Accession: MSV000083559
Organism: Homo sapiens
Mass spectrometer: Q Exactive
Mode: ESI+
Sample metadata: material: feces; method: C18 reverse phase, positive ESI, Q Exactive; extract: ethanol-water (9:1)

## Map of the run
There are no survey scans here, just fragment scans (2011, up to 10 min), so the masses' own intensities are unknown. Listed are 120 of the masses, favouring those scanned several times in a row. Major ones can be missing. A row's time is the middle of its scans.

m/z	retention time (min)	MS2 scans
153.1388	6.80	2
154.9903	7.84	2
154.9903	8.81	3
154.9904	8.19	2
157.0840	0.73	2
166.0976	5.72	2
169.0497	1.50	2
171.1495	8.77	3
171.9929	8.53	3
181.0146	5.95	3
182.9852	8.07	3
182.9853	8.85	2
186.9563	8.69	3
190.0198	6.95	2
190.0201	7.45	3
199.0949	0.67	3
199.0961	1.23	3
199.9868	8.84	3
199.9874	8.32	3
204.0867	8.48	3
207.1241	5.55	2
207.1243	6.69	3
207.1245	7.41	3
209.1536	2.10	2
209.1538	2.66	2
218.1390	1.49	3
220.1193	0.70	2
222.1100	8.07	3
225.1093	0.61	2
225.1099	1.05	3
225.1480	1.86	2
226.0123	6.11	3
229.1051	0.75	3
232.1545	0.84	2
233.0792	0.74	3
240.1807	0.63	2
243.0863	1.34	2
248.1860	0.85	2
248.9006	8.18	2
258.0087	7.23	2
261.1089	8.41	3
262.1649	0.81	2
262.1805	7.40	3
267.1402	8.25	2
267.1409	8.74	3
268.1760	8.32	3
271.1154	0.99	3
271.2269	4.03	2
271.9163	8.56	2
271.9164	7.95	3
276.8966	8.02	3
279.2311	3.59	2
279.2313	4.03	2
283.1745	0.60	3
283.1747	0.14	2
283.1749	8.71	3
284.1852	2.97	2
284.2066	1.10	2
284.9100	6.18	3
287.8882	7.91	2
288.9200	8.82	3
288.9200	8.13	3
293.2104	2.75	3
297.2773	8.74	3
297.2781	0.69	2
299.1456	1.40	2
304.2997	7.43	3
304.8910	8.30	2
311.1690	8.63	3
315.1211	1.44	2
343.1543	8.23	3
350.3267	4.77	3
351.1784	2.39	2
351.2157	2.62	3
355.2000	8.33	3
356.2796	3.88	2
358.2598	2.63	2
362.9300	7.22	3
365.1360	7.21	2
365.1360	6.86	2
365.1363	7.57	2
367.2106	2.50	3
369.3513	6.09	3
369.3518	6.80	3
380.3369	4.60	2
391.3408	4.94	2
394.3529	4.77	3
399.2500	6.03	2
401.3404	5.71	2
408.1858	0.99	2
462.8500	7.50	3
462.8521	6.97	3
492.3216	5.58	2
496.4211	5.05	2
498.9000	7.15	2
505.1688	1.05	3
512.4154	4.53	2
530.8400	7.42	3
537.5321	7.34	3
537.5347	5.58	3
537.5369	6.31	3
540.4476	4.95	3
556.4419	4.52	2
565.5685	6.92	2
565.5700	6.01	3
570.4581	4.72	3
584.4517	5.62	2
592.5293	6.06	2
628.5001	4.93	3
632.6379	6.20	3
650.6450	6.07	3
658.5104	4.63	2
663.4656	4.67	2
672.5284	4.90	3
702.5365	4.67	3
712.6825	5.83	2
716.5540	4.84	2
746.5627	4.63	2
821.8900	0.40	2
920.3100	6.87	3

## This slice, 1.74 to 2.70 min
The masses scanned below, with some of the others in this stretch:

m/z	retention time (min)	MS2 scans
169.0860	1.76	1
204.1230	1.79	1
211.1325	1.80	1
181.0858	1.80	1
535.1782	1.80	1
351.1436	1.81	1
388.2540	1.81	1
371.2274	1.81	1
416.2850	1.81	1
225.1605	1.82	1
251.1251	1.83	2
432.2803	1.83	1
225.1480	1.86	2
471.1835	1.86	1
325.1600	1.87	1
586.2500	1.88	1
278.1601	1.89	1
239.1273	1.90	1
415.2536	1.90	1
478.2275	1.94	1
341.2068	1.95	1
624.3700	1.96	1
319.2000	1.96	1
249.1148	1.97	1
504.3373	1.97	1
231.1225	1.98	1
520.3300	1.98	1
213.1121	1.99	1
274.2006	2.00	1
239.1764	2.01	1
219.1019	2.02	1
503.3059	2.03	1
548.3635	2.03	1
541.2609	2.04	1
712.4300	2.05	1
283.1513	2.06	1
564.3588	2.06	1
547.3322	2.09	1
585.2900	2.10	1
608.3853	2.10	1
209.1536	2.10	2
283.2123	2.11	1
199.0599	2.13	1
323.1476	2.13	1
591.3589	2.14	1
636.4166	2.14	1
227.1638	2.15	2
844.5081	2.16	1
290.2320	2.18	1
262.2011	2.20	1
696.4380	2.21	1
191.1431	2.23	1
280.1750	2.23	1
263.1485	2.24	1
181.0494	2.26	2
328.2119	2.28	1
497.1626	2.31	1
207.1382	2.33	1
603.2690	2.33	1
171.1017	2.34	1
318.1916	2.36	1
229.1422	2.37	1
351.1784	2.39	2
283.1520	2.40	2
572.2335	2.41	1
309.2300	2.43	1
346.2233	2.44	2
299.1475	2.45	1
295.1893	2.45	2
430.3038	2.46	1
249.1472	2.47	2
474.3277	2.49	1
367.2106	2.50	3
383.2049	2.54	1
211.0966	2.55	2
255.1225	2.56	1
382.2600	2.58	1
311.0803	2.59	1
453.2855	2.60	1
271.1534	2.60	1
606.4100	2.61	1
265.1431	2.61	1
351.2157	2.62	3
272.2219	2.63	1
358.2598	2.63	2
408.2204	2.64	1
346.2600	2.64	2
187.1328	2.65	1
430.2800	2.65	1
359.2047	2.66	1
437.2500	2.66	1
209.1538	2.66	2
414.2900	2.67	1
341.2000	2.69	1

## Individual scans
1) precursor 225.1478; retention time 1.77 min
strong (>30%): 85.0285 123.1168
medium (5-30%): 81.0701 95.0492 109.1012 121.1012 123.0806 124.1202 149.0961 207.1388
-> Ion formula C13H21O3+; adduct and structure open. Estimated probability 1.00.
Annotated peaks:
m/z 81.0701 C6H9+
m/z 85.0285 C4H5O2+
m/z 95.0492 C6H7O+
m/z 109.1012 C8H13+
m/z 121.1012 C9H13+
m/z 123.0806 C8H11O+
m/z 123.1168 C9H15+
m/z 149.0961 C10H13O+ (loss of C3H8O2)
m/z 207.1388 C13H19O2+ (loss of H2O)

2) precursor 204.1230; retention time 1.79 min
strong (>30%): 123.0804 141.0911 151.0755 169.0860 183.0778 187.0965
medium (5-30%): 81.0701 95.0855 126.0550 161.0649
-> Likely formula C9H14O4 ([M+NH4]+, ion C9H18NO4+). Estimated probability 0.94.
Annotated peaks:
m/z 81.0701 C6H9+
m/z 95.0855 C7H11+
m/z 123.0804 C8H11O+
m/z 141.0911 C8H13O2+ (loss of CH5NO2)
m/z 151.0755 C9H11O2+ (loss of 2 H2O + NH3)
m/z 169.0860 C9H13O3+ (loss of H2O + NH3)
m/z 187.0965 C9H15O4+ (loss of NH3)

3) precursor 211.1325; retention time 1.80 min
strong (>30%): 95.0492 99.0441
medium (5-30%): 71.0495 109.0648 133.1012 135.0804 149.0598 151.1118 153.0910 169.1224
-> Ion formula C12H19O3+; adduct and structure open. Estimated probability 1.00.
Annotated peaks:
m/z 71.0495 C4H7O+
m/z 95.0492 C6H7O+
m/z 99.0441 C5H7O2+
m/z 109.0648 C7H9O+
m/z 133.1012 C10H13+ (loss of C2H6O3)
m/z 135.0804 C9H11O+ (loss of C3H8O2)
m/z 149.0598 C9H9O2+
m/z 151.1118 C10H15O+ (loss of C2H4O2)
m/z 153.0910 C9H13O2+ (loss of C3H6O)
m/z 169.1224 C10H17O2+ (loss of C2H2O)

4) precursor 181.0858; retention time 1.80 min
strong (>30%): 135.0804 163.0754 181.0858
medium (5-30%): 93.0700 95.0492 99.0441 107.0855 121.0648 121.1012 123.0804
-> Ion formula C10H13O3+; adduct and structure open. Estimated probability 1.00.
Annotated peaks:
m/z 93.0700 C7H9+ (loss of C3H4O3)
m/z 95.0492 C6H7O+ (loss of C4H6O2)
m/z 99.0441 C5H7O2+ (loss of C5H6O)
m/z 107.0855 C8H11+ (loss of C2H2O3)
m/z 121.0648 C8H9O+ (loss of C2H4O2)
m/z 123.0804 C8H11O+ (loss of C2H2O2)
m/z 135.0804 C9H11O+ (loss of CH2O2)
m/z 163.0754 C10H11O2+ (loss of H2O)
m/z 181.0858 C10H13O3+ (precursor)

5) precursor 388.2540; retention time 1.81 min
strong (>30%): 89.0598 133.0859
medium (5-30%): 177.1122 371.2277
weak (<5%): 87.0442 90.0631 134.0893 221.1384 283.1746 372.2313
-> Octaethylene glycol, OCCOCCOCCOCCOCCOCCOCCOCCO; C16H34O9, [M+NH4]+. No standard was run. Estimated probability 0.90. Likely class: Organooxygen compounds.
Chance of each structure for C16H34O9 [M+NH4]+:
Octaethylene glycol, OCCOCCOCCOCCOCCOCCOCCOCCO 0.90
other 0.10
Annotated peaks:
m/z 89.0598 C4H9O2+
m/z 133.0859 C6H13O3+
m/z 177.1122 C8H17O4+
m/z 371.2277 C16H35O9+ (loss of NH3)

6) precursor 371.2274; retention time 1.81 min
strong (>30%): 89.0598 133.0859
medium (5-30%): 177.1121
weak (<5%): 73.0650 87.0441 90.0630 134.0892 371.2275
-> Octaethylene glycol, OCCOCCOCCOCCOCCOCCOCCOCCO; C16H34O9, [M+H]+. No standard was run. Estimated probability 0.92.
Chance of each structure for C16H34O9 [M+H]+:
Octaethylene glycol, OCCOCCOCCOCCOCCOCCOCCOCCO 0.92
other 0.08
Annotated peaks:
m/z 89.0598 C4H9O2+
m/z 133.0859 C6H13O3+
m/z 177.1121 C8H17O4+
m/z 371.2275 C16H35O9+ (precursor)

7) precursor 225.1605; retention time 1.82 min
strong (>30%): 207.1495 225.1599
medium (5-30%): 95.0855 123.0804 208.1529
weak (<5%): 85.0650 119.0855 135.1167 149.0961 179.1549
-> Likely formula C12H20N2O2 ([M+H]+, ion C12H21N2O2+). Estimated probability 0.93.
Annotated peaks:
m/z 95.0855 C7H11+
m/z 119.0855 C9H11+
m/z 123.0804 C8H11O+
m/z 149.0961 C10H13O+ (loss of C2H8N2O)
m/z 179.1549 C11H19N2+ (loss of CH2O2)
m/z 207.1495 C12H19N2O+ (loss of H2O)
m/z 225.1599 C12H21N2O2+ (precursor)

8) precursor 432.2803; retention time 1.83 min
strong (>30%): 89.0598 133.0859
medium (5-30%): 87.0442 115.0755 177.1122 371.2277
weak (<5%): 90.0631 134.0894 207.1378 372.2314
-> [M+NH4]+ of C18H38O10, probably Nonaethylene glycol, OCCOCCOCCOCCOCCOCCOCCOCCOCCO. Estimated probability 0.86. Likely class: Organooxygen compounds.
Chance of each structure for C18H38O10 [M+NH4]+:
Nonaethylene glycol, OCCOCCOCCOCCOCCOCCOCCOCCOCCO 0.86
other 0.14
Annotated peaks:
m/z 87.0442 C4H7O2+
m/z 89.0598 C4H9O2+
m/z 115.0755 C6H11O2+
m/z 133.0859 C6H13O3+
m/z 177.1122 C8H17O4+
m/z 371.2277 C16H35O9+ (loss of C2H7NO)

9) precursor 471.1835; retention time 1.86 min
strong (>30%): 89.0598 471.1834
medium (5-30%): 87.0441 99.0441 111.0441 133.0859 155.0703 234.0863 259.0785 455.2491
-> Likely formula C20H32O11 ([M+Na]+, ion C20H32NaO11+). Estimated probability 0.95.
Chance of each structure for C20H32O11 [M+Na]+:
COc1cc(OC(CO)COC2OC(CO)C(O)C(O)C2O)c(OC)cc1CCCO 0.12
COc1cc(CCCO)cc(OC)c1OC(CO)COC1OC(CO)C(O)C(O)C1O (in silico) 0.11
other 0.77
Annotated peaks:
m/z 87.0441 C4H7O2+
m/z 89.0598 C4H9O2+
m/z 99.0441 C5H7O2+
m/z 111.0441 C6H7O2+
m/z 133.0859 C6H13O3+
m/z 155.0703 C8H11O3+
m/z 234.0863 C11H15NaO4+•
m/z 259.0785 C9H16NaO7+
m/z 471.1834 C20H32NaO11+ (precursor)

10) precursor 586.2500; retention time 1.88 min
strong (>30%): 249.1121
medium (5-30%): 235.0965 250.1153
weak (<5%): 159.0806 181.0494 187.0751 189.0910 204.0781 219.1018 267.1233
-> Likely formula C27H36O13 ([M+NH4]+, ion C27H40NO13+). Estimated probability 0.99.
Annotated peaks:
m/z 181.0494 C9H9O4+
m/z 187.0751 C12H11O2+
m/z 235.0965 C13H15O4+
m/z 249.1121 C14H17O4+

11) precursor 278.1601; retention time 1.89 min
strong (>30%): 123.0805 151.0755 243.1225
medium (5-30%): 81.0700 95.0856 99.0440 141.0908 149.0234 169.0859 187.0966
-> Likely formula C12H20O6 ([M+NH4]+, ion C12H24NO6+). Estimated probability 0.94.
Annotated peaks:
m/z 81.0700 C6H9+
m/z 95.0856 C7H11+
m/z 99.0440 C5H7O2+
m/z 123.0805 C8H11O+
m/z 141.0908 C8H13O2+
m/z 149.0234 C8H5O3+
m/z 151.0755 C9H11O2+
m/z 169.0859 C9H13O3+
m/z 187.0966 C9H15O4+ (loss of C3H9NO2)
m/z 243.1225 C12H19O5+ (loss of H2O + NH3)

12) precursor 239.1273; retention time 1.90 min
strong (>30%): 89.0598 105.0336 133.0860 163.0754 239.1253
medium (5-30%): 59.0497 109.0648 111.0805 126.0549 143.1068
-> Likely formula C13H18O4 ([M+H]+, ion C13H19O4+). Estimated probability 0.78.
Annotated peaks:
m/z 59.0497 C3H7O+
m/z 89.0598 C4H9O2+
m/z 105.0336 C7H5O+
m/z 109.0648 C7H9O+
m/z 111.0805 C7H11O+
m/z 133.0860 C6H13O3+
m/z 143.1068 C8H15O2+ (loss of C5H4O2)
m/z 163.0754 C10H11O2+ (loss of C3H8O2)
m/z 239.1253 C13H19O4+ (precursor)

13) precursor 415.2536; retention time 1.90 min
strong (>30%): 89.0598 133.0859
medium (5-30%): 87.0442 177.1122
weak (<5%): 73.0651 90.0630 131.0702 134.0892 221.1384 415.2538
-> Elutes with scan 8, and together they fit one molecule, C18H38O10, as [M+NH4]+ there and [M+H]+ here. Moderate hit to Nonaethylene glycol, OCCOCCOCCOCCOCCOCCOCCOCCOCCO; C18H38O10 as [M+H]+. The formula is firmer than the structure.
Annotated peaks:
m/z 87.0442 C4H7O2+
m/z 89.0598 C4H9O2+
m/z 131.0702 C6H11O3+
m/z 133.0859 C6H13O3+
m/z 177.1122 C8H17O4+
m/z 221.1384 C10H21O5+
m/z 415.2538 C18H39O10+ (precursor)

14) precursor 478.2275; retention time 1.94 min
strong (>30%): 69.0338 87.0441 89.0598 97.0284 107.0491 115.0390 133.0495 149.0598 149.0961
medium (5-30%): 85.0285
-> [M+NH4]+ of C21H32O11; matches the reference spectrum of C(C)(CCc1ccc(O)cc1)OC1OC(COC2OCC(O)(CO)C2O)C(O)C(O)C1O. A positional isomer or stereoisomer could give the same spectrum.
Annotated peaks:
m/z 69.0338 C4H5O+
m/z 85.0285 C4H5O2+
m/z 87.0441 C4H7O2+
m/z 97.0284 C5H5O2+
m/z 107.0491 C7H7O+
m/z 115.0390 C5H7O3+
m/z 133.0495 C5H9O4+
m/z 149.0598 C9H9O2+
m/z 149.0961 C10H13O+

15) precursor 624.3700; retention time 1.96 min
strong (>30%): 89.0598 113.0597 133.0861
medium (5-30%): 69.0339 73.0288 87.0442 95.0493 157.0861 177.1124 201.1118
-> Fragments with one fitting formula: 89.0598 C4H9O2+, 87.0442 C4H7O2+, 73.0288 C3H5O2+. Often a marker: 89.0598 (polyethylene glycol unit); isomers are possible.

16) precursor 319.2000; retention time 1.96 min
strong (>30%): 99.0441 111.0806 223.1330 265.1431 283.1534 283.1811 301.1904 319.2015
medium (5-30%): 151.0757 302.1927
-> Precursor loses H2O to 301.1904.

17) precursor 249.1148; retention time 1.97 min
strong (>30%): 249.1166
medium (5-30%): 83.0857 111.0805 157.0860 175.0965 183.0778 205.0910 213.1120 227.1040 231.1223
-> Fragments with one fitting formula: 83.0857 C6H11+.

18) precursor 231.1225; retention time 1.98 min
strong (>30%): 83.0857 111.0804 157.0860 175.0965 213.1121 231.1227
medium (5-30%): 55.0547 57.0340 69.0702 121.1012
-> Level 3: related to the [M+H]+ ion of Suberyl glycine, O=C(O)CCCCCCC(=O)NCC(=O)O, with +CH -N (-0.9952 Da). Formula C11H18O5, [M+H]+. The formula is firmer than the structure.
Annotated peaks:
m/z 55.0547 C4H7+
m/z 69.0702 C5H9+
m/z 83.0857 C6H11+
m/z 111.0804 C7H11O+
m/z 157.0860 C8H13O3+ (loss of C3H6O2)
m/z 175.0965 C8H15O4+ (loss of C3H4O)
m/z 213.1121 C11H17O4+ (loss of H2O)
m/z 231.1227 C11H19O5+ (precursor)

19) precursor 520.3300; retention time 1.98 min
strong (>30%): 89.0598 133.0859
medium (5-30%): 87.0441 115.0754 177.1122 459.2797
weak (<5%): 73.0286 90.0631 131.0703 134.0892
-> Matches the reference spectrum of undecaethylene glycol. Formula C22H46O12, ion [M+NH4]+, structure OCCOCCOCCOCCOCCOCCOCCOCCOCCOCCOCCO.
Annotated peaks:
m/z 87.0441 C4H7O2+
m/z 89.0598 C4H9O2+
m/z 131.0703 C6H11O3+
m/z 133.0859 C6H13O3+
m/z 177.1122 C8H17O4+

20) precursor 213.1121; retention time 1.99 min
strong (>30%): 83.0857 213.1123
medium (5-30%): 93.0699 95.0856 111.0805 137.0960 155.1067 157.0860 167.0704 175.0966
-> Ion formula C11H17O4+; adduct and structure open. Estimated probability 0.99.
Annotated peaks:
m/z 83.0857 C6H11+
m/z 93.0699 C7H9+
m/z 95.0856 C7H11+
m/z 111.0805 C7H11O+
m/z 137.0960 C9H13O+ (loss of C2H4O3)
m/z 155.1067 C9H15O2+ (loss of C2H2O2)
m/z 157.0860 C8H13O3+ (loss of C3H4O)
m/z 167.0704 C9H11O3+ (loss of C2H6O)
m/z 175.0966 C8H15O4+ (loss of C3H2)
m/z 213.1123 C11H17O4+ (precursor)

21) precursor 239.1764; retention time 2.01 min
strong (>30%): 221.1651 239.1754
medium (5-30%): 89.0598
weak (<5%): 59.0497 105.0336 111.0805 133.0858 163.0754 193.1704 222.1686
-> Ion formula C13H23N2O2+; adduct and structure open. Estimated probability 0.98.
Annotated peaks:
m/z 59.0497 C3H7O+
m/z 105.0336 C7H5O+
m/z 111.0805 C7H11O+
m/z 193.1704 C12H21N2+ (loss of CH2O2)
m/z 221.1651 C13H21N2O+ (loss of H2O)
m/z 239.1754 C13H23N2O2+ (precursor)

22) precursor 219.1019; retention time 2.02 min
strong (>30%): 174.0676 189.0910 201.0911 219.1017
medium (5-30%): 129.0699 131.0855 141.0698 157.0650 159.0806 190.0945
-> Ion formula C13H15O3+; adduct and structure open. Estimated probability 1.00.
Annotated peaks:
m/z 129.0699 C10H9+ (loss of C3H6O3)
m/z 131.0855 C10H11+ (loss of C3H4O3)
m/z 141.0698 C11H9+ (loss of C2H6O3)
m/z 157.0650 C11H9O+ (loss of C2H6O2)
m/z 159.0806 C11H11O+ (loss of C2H4O2)
m/z 174.0676 C11H10O2+•
m/z 189.0910 C12H13O2+ (loss of CH2O)
m/z 201.0911 C13H13O2+ (loss of H2O)
m/z 219.1017 C13H15O3+ (precursor)

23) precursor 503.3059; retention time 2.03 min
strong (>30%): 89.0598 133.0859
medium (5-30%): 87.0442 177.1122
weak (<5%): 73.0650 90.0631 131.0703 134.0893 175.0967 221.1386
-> Elutes with scan 19, and the two masses fit one molecule, C22H46O12, as [M+NH4]+ there and [M+H]+ here. undecaethylene glycol, C22H46O12, [M+H]+, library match (level 2). SMILES OCCOCCOCCOCCOCCOCCOCCOCCOCCOCCOCCO Stereochemistry is not determined.
Annotated peaks:
m/z 87.0442 C4H7O2+
m/z 89.0598 C4H9O2+
m/z 131.0703 C6H11O3+
m/z 133.0859 C6H13O3+
m/z 175.0967 C8H15O4+
m/z 177.1122 C8H17O4+
m/z 221.1386 C10H21O5+

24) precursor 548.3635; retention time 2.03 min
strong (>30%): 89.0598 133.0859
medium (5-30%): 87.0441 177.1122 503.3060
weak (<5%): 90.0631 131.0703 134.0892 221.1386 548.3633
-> Likely formula C24H50O12 ([M+NH4]+, ion C24H54NO12+). Estimated probability 0.95.
Chance of each structure for C24H50O12 [M+NH4]+:
CCOCCOCCOCCOCCOCCOCCOCCOCCOCCOCCOCCO (in silico) 0.13
other 0.87
Annotated peaks:
m/z 87.0441 C4H7O2+
m/z 89.0598 C4H9O2+
m/z 133.0859 C6H13O3+
m/z 177.1122 C8H17O4+
m/z 503.3060 C22H47O12+ (loss of C2H7N)
m/z 548.3633 C24H54NO12+ (precursor)

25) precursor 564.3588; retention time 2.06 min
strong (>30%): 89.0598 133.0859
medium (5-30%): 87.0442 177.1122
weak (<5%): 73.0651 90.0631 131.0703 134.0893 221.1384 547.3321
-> Putatively dodecaethylene glycol (C24H50O13, [M+NH4]+): OCCOCCOCCOCCOCCOCCOCCOCCOCCOCCOCCOCCO Regioisomers cannot be ruled out by MS2.
Annotated peaks:
m/z 73.0651 C4H9O+
m/z 87.0442 C4H7O2+
m/z 89.0598 C4H9O2+
m/z 131.0703 C6H11O3+
m/z 133.0859 C6H13O3+
m/z 177.1122 C8H17O4+
m/z 221.1384 C10H21O5+
m/z 547.3321 C24H51O13+ (loss of NH3)

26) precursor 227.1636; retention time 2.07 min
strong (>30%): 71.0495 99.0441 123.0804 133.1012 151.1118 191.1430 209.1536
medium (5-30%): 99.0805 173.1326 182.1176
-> Likely formula C13H22O3 ([M+H]+, ion C13H23O3+). Estimated probability 0.96.
Annotated peaks:
m/z 71.0495 C4H7O+
m/z 99.0441 C5H7O2+
m/z 99.0805 C6H11O+
m/z 123.0804 C8H11O+
m/z 133.1012 C10H13+
m/z 151.1118 C10H15O+ (loss of C3H8O2)
m/z 173.1326 C13H17+ (loss of 3 H2O)
m/z 191.1430 C13H19O+ (loss of 2 H2O)
m/z 209.1536 C13H21O2+ (loss of H2O)

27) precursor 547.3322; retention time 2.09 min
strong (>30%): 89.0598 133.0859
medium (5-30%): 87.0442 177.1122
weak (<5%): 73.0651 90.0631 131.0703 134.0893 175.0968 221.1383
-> Elutes with scan 25, and together they fit one molecule, C24H50O13, as [M+NH4]+ there and [M+H]+ here. [M+H]+ of C24H50O13, probably dodecaethylene glycol, OCCOCCOCCOCCOCCOCCOCCOCCOCCOCCOCCOCCO. Estimated probability 0.84.
Chance of each structure for C24H50O13 [M+H]+:
dodecaethylene glycol, OCCOCCOCCOCCOCCOCCOCCOCCOCCOCCOCCOCCO 0.84
other 0.16
Annotated peaks:
m/z 87.0442 C4H7O2+
m/z 89.0598 C4H9O2+
m/z 133.0859 C6H13O3+
m/z 177.1122 C8H17O4+

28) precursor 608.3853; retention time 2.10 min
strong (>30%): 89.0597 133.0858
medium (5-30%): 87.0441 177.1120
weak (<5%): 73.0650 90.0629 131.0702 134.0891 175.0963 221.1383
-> Formula C26H54O14, ion [M+NH4]+. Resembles HO-PEG13-OH (O(CCO)CCOCCOCCOCCOCCOCCOCCOCCOCCOCCOCCOCCO) but not peak for peak; possibly an isomer.
Annotated peaks:
m/z 73.0650 C4H9O+
m/z 87.0441 C4H7O2+
m/z 89.0597 C4H9O2+
m/z 133.0858 C6H13O3+
m/z 177.1120 C8H17O4+
m/z 221.1383 C10H21O5+

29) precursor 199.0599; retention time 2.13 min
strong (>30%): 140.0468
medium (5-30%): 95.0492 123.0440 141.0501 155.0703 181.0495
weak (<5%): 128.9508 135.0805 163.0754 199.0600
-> Level 2: Syringic acid | C9H10O5 | [M+H]+ | COc1cc(C(=O)O)cc(OC)c1O.
Annotated peaks:
m/z 95.0492 C6H7O+
m/z 123.0440 C7H7O2+ (loss of C2H4O3)
m/z 140.0468 C7H8O3+•
m/z 155.0703 C8H11O3+ (loss of CO2)
m/z 181.0495 C9H9O4+ (loss of H2O)
m/z 199.0600 C9H11O5+ (precursor)

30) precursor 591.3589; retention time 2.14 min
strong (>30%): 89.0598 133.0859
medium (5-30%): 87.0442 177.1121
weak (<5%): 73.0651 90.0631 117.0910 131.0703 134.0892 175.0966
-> Comes out with scan 28, and together they fit one molecule, C26H54O14, as [M+NH4]+ there and [M+H]+ here. [M+H]+, C26H54O14, OCCOCCOCCOCCOCCOCCOCCOCCOCCOCCOCCOCCOCCO, HO-PEG13-OH [level 2].
Annotated peaks:
m/z 87.0442 C4H7O2+
m/z 89.0598 C4H9O2+
m/z 117.0910 C6H13O2+
m/z 131.0703 C6H11O3+
m/z 133.0859 C6H13O3+
m/z 175.0966 C8H15O4+
m/z 177.1121 C8H17O4+

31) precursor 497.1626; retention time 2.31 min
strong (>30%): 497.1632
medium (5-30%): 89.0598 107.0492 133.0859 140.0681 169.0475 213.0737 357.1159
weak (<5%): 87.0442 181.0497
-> Likely formula C21H30O12 ([M+Na]+, ion C21H30NaO12+). Estimated probability 0.95.
Annotated peaks:
m/z 87.0442 C4H7O2+
m/z 89.0598 C4H9O2+
m/z 107.0492 C7H7O+
m/z 133.0859 C6H13O3+
m/z 169.0475 C6H10NaO4+
m/z 181.0497 C9H9O4+
m/z 213.0737 C8H14NaO5+
m/z 497.1632 C21H30NaO12+ (precursor)

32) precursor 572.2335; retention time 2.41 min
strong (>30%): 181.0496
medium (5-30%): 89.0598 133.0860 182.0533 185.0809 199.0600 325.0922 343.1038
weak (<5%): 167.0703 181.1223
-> Likely formula C26H34O13 ([M+NH4]+, ion C26H38NO13+). Estimated probability 0.95. Likely class: Tannins.
Chance of each structure for C26H34O13 [M+NH4]+:
COc1cc(C(=O)OCC2OC(Oc3c(OC)cc(CCCO)cc3OC)C(O)C(O)C2O)cc(OC)c1O (in silico) 0.08
COc1cc(C(=O)OCC2OC(Oc3c(OC)cc(CC(C)O)cc3OC)C(O)C(O)C2O)cc(OC)c1O (in silico) 0.03
other 0.89
Annotated peaks:
m/z 89.0598 C4H9O2+
m/z 133.0860 C6H13O3+
m/z 167.0703 C9H11O3+
m/z 181.0496 C9H9O4+
m/z 181.1223 C11H17O2+
m/z 185.0809 C9H13O4+
m/z 199.0600 C9H11O5+
m/z 325.0922 C15H17O8+
m/z 343.1038 C15H19O9+

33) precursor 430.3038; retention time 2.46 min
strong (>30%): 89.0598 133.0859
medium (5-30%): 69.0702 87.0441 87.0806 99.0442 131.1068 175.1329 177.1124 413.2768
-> Likely formula C19H40O9 ([M+NH4]+, ion C19H44NO9+). Estimated probability 0.93.
Chance of each structure for C19H40O9 [M+NH4]+:
CCCOCCOCCOCCOCCOCCOCCOCCOCCO 0.54
CC(C)OCCOCCOCCOCCOCCOCCOCCOCCO 0.07
other 0.39
Annotated peaks:
m/z 69.0702 C5H9+
m/z 87.0441 C4H7O2+
m/z 87.0806 C5H11O+
m/z 89.0598 C4H9O2+
m/z 99.0442 C5H7O2+
m/z 131.1068 C7H15O2+
m/z 133.0859 C6H13O3+
m/z 175.1329 C9H19O3+
m/z 177.1124 C8H17O4+
m/z 413.2768 C19H41O9+ (loss of NH3)

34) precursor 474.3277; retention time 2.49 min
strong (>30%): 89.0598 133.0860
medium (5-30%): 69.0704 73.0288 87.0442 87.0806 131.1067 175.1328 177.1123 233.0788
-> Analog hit: undecaethylene glycol | OCCOCCOCCOCCOCCOCCOCCOCCOCCOCCOCCO | [M+NH4]+ | delta -46.0055 | -CH2O2. Likely C21H44O10, observed as [M+NH4]+. The scaffold is a hypothesis.
Annotated peaks:
m/z 87.0442 C4H7O2+
m/z 87.0806 C5H11O+
m/z 89.0598 C4H9O2+
m/z 131.1067 C7H15O2+
m/z 133.0860 C6H13O3+
m/z 175.1328 C9H19O3+
m/z 177.1123 C8H17O4+

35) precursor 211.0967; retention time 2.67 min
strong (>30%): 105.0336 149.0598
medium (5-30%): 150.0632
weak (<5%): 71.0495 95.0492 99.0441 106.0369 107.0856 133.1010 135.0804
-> Tentatively 2-(2-Hydroxyethoxy)ethyl benzoate, O=C(OCCOCCO)c1ccccc1 or a related isomer (C11H14O4, [M+H]+). Estimated probability 0.52.
Chance of each structure for C11H14O4 [M+H]+:
2-(2-Hydroxyethoxy)ethyl benzoate, O=C(OCCOCCO)c1ccccc1 0.44
other 0.56
Annotated peaks:
m/z 105.0336 C7H5O+
m/z 107.0856 C8H11+
m/z 149.0598 C9H9O2+ (loss of C2H6O2)

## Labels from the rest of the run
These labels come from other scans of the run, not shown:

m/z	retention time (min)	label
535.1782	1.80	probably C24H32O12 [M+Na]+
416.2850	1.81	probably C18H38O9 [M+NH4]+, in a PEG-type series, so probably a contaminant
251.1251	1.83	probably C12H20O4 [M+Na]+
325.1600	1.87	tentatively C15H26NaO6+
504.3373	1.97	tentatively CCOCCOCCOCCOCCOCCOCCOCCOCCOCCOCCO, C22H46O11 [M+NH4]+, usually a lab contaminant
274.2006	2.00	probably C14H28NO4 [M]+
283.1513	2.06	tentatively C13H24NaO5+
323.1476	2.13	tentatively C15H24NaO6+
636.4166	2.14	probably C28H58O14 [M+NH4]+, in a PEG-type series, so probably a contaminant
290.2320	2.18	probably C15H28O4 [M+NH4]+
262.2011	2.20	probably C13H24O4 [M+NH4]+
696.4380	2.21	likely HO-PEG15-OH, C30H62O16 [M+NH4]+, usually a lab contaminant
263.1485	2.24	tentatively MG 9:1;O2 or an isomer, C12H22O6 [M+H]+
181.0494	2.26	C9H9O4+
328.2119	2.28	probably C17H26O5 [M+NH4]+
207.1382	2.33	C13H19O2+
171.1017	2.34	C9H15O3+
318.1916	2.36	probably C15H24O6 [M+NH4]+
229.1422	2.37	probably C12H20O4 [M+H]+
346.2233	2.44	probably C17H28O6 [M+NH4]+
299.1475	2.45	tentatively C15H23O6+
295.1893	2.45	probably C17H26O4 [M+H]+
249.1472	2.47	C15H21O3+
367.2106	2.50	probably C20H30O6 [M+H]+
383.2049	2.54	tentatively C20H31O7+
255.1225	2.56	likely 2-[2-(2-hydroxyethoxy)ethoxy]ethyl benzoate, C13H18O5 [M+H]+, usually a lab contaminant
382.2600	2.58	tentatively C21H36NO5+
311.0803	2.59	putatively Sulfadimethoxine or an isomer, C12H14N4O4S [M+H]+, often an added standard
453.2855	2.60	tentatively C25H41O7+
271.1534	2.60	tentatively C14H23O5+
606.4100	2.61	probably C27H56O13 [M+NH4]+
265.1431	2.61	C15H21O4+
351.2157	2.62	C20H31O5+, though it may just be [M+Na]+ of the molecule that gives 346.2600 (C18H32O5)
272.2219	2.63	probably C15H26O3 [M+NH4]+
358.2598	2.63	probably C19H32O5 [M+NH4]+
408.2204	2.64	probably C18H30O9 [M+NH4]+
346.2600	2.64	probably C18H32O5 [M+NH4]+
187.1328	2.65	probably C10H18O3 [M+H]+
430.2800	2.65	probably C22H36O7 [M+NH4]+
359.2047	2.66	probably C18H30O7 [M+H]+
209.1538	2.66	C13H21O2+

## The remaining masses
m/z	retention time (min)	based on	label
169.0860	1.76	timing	probably [M+H-H2O]+ of the molecule that gives 204.1230 (C9H14O4)
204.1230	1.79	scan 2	probably C9H14O4 [M+NH4]+
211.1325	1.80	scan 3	C12H19O3+
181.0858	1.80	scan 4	C10H13O3+
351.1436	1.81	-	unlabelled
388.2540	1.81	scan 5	Octaethylene glycol, C16H34O9 [M+NH4]+, usually a lab contaminant
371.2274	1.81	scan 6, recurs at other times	Octaethylene glycol, C16H34O9 [M+H]+, usually a lab contaminant (perhaps background, or a peak's tail)
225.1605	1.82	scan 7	probably C12H20N2O2 [M+H]+
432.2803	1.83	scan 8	likely Nonaethylene glycol, C18H38O10 [M+NH4]+, usually a lab contaminant
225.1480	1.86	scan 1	C13H21O3+
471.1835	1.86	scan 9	probably C20H32O11 [M+Na]+
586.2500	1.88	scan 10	probably C27H36O13 [M+NH4]+
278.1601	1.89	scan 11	probably C12H20O6 [M+NH4]+
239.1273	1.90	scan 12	probably C13H18O4 [M+H]+
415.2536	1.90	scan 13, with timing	probably [M+H]+ of the molecule that gives 432.2803 (likely Nonaethylene glycol), usually a lab contaminant
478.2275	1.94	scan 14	putatively CC(CCc1ccc(O)cc1)OC1OC(COC2OCC(O)(CO)C2O)C(O)C(O)C1O or an isomer, C21H32O11 [M+NH4]+
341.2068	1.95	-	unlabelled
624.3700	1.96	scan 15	unlabelled
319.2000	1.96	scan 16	unlabelled
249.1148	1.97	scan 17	unlabelled
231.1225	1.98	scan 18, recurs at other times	probably C11H18O5 [M+H]+ (perhaps background, or a peak's tail)
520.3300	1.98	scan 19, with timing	probably [M+NH4]+ of the molecule that gives 503.3059 (putatively undecaethylene glycol), usually a lab contaminant
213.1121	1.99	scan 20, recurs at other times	C11H17O4+ (perhaps background, or a peak's tail)
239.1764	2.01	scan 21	C13H23N2O2+
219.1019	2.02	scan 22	C13H15O3+
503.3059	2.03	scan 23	putatively undecaethylene glycol, C22H46O12 [M+H]+, usually a lab contaminant
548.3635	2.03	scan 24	probably C24H50O12 [M+NH4]+, in a PEG-type series, so probably a contaminant
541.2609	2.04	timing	probably [M+K]+ of the molecule that gives 503.3059 (putatively undecaethylene glycol), usually a lab contaminant
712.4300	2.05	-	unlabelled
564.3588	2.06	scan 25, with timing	probably [M+NH4]+ of the molecule that gives 547.3322 (likely dodecaethylene glycol), usually a lab contaminant
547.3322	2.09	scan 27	likely dodecaethylene glycol, C24H50O13 [M+H]+, usually a lab contaminant
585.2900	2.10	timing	probably [M+K]+ of the molecule that gives 547.3322 (likely dodecaethylene glycol), usually a lab contaminant
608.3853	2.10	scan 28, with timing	probably [M+NH4]+ of the molecule that gives 591.3589 (putatively HO-PEG13-OH), usually a lab contaminant
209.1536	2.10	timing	probably [M+H-H2O]+ of the molecule that gives 227.1638 (C13H22O3)
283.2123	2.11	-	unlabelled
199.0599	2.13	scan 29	putatively Syringic acid, C9H10O5 [M+H]+
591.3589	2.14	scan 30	putatively HO-PEG13-OH, C26H54O14 [M+H]+, usually a lab contaminant
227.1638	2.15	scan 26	probably C13H22O3 [M+H]+
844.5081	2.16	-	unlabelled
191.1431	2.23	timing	probably [M+H-2H2O]+ of the molecule that gives 227.1638 (C13H22O3)
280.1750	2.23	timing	probably [M+NH4]+ of the molecule that gives 263.1485 (tentatively MG 9:1;O2 or an isomer)
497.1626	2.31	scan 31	probably C21H30O12 [M+Na]+
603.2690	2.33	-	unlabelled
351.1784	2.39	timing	probably [M+Na]+ of the molecule that gives 346.2233 (C17H28O6)
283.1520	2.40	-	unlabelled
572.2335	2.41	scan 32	probably C26H34O13 [M+NH4]+
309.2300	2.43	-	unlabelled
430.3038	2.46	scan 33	probably C19H40O9 [M+NH4]+
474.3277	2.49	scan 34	probably C21H44O10 [M+NH4]+
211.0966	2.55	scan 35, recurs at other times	tentatively 2-(2-Hydroxyethoxy)ethyl benzoate or an isomer, C11H14O4 [M+H]+, usually a lab contaminant (perhaps background, or a peak's tail)
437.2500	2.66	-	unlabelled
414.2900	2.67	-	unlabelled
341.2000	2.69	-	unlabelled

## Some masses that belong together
- At 1.79 min, 2 masses probably come from one molecule, C9H14O4: 204.1230 [M+NH4]+ and 169.0860 [M+H-H2O]+.
- At 1.83 min, 2 masses probably come from one molecule, likely Nonaethylene glycol (C18H38O10), usually a lab contaminant: 432.2803 [M+NH4]+ and 415.2536 [M+H]+.
- At 2.03 min, 3 masses probably come from one molecule, putatively undecaethylene glycol (C22H46O12), usually a lab contaminant: 503.3059 [M+H]+, 520.3300 [M+NH4]+ and 541.2609 [M+K]+.
- At 2.09 min, 3 masses probably come from one molecule, likely dodecaethylene glycol (C24H50O13), usually a lab contaminant: 547.3322 [M+H]+, 564.3588 [M+NH4]+ and 585.2900 [M+K]+.
- At 2.14 min, 2 masses probably come from one molecule, putatively HO-PEG13-OH (C26H54O14), usually a lab contaminant: 591.3589 [M+H]+ and 608.3853 [M+NH4]+.
- At 2.15 min, 3 masses probably come from one molecule, C13H22O3: 227.1638 [M+H]+, 209.1536 [M+H-H2O]+ and 191.1431 [M+H-2H2O]+.
- At 2.24 min, 2 masses probably come from one molecule, tentatively MG 9:1;O2 or an isomer (C12H22O6): 263.1485 [M+H]+ and 280.1750 [M+NH4]+.
- At 2.44 min, 2 masses probably come from one molecule, C17H28O6: 346.2233 [M+NH4]+ and 351.1784 [M+Na]+.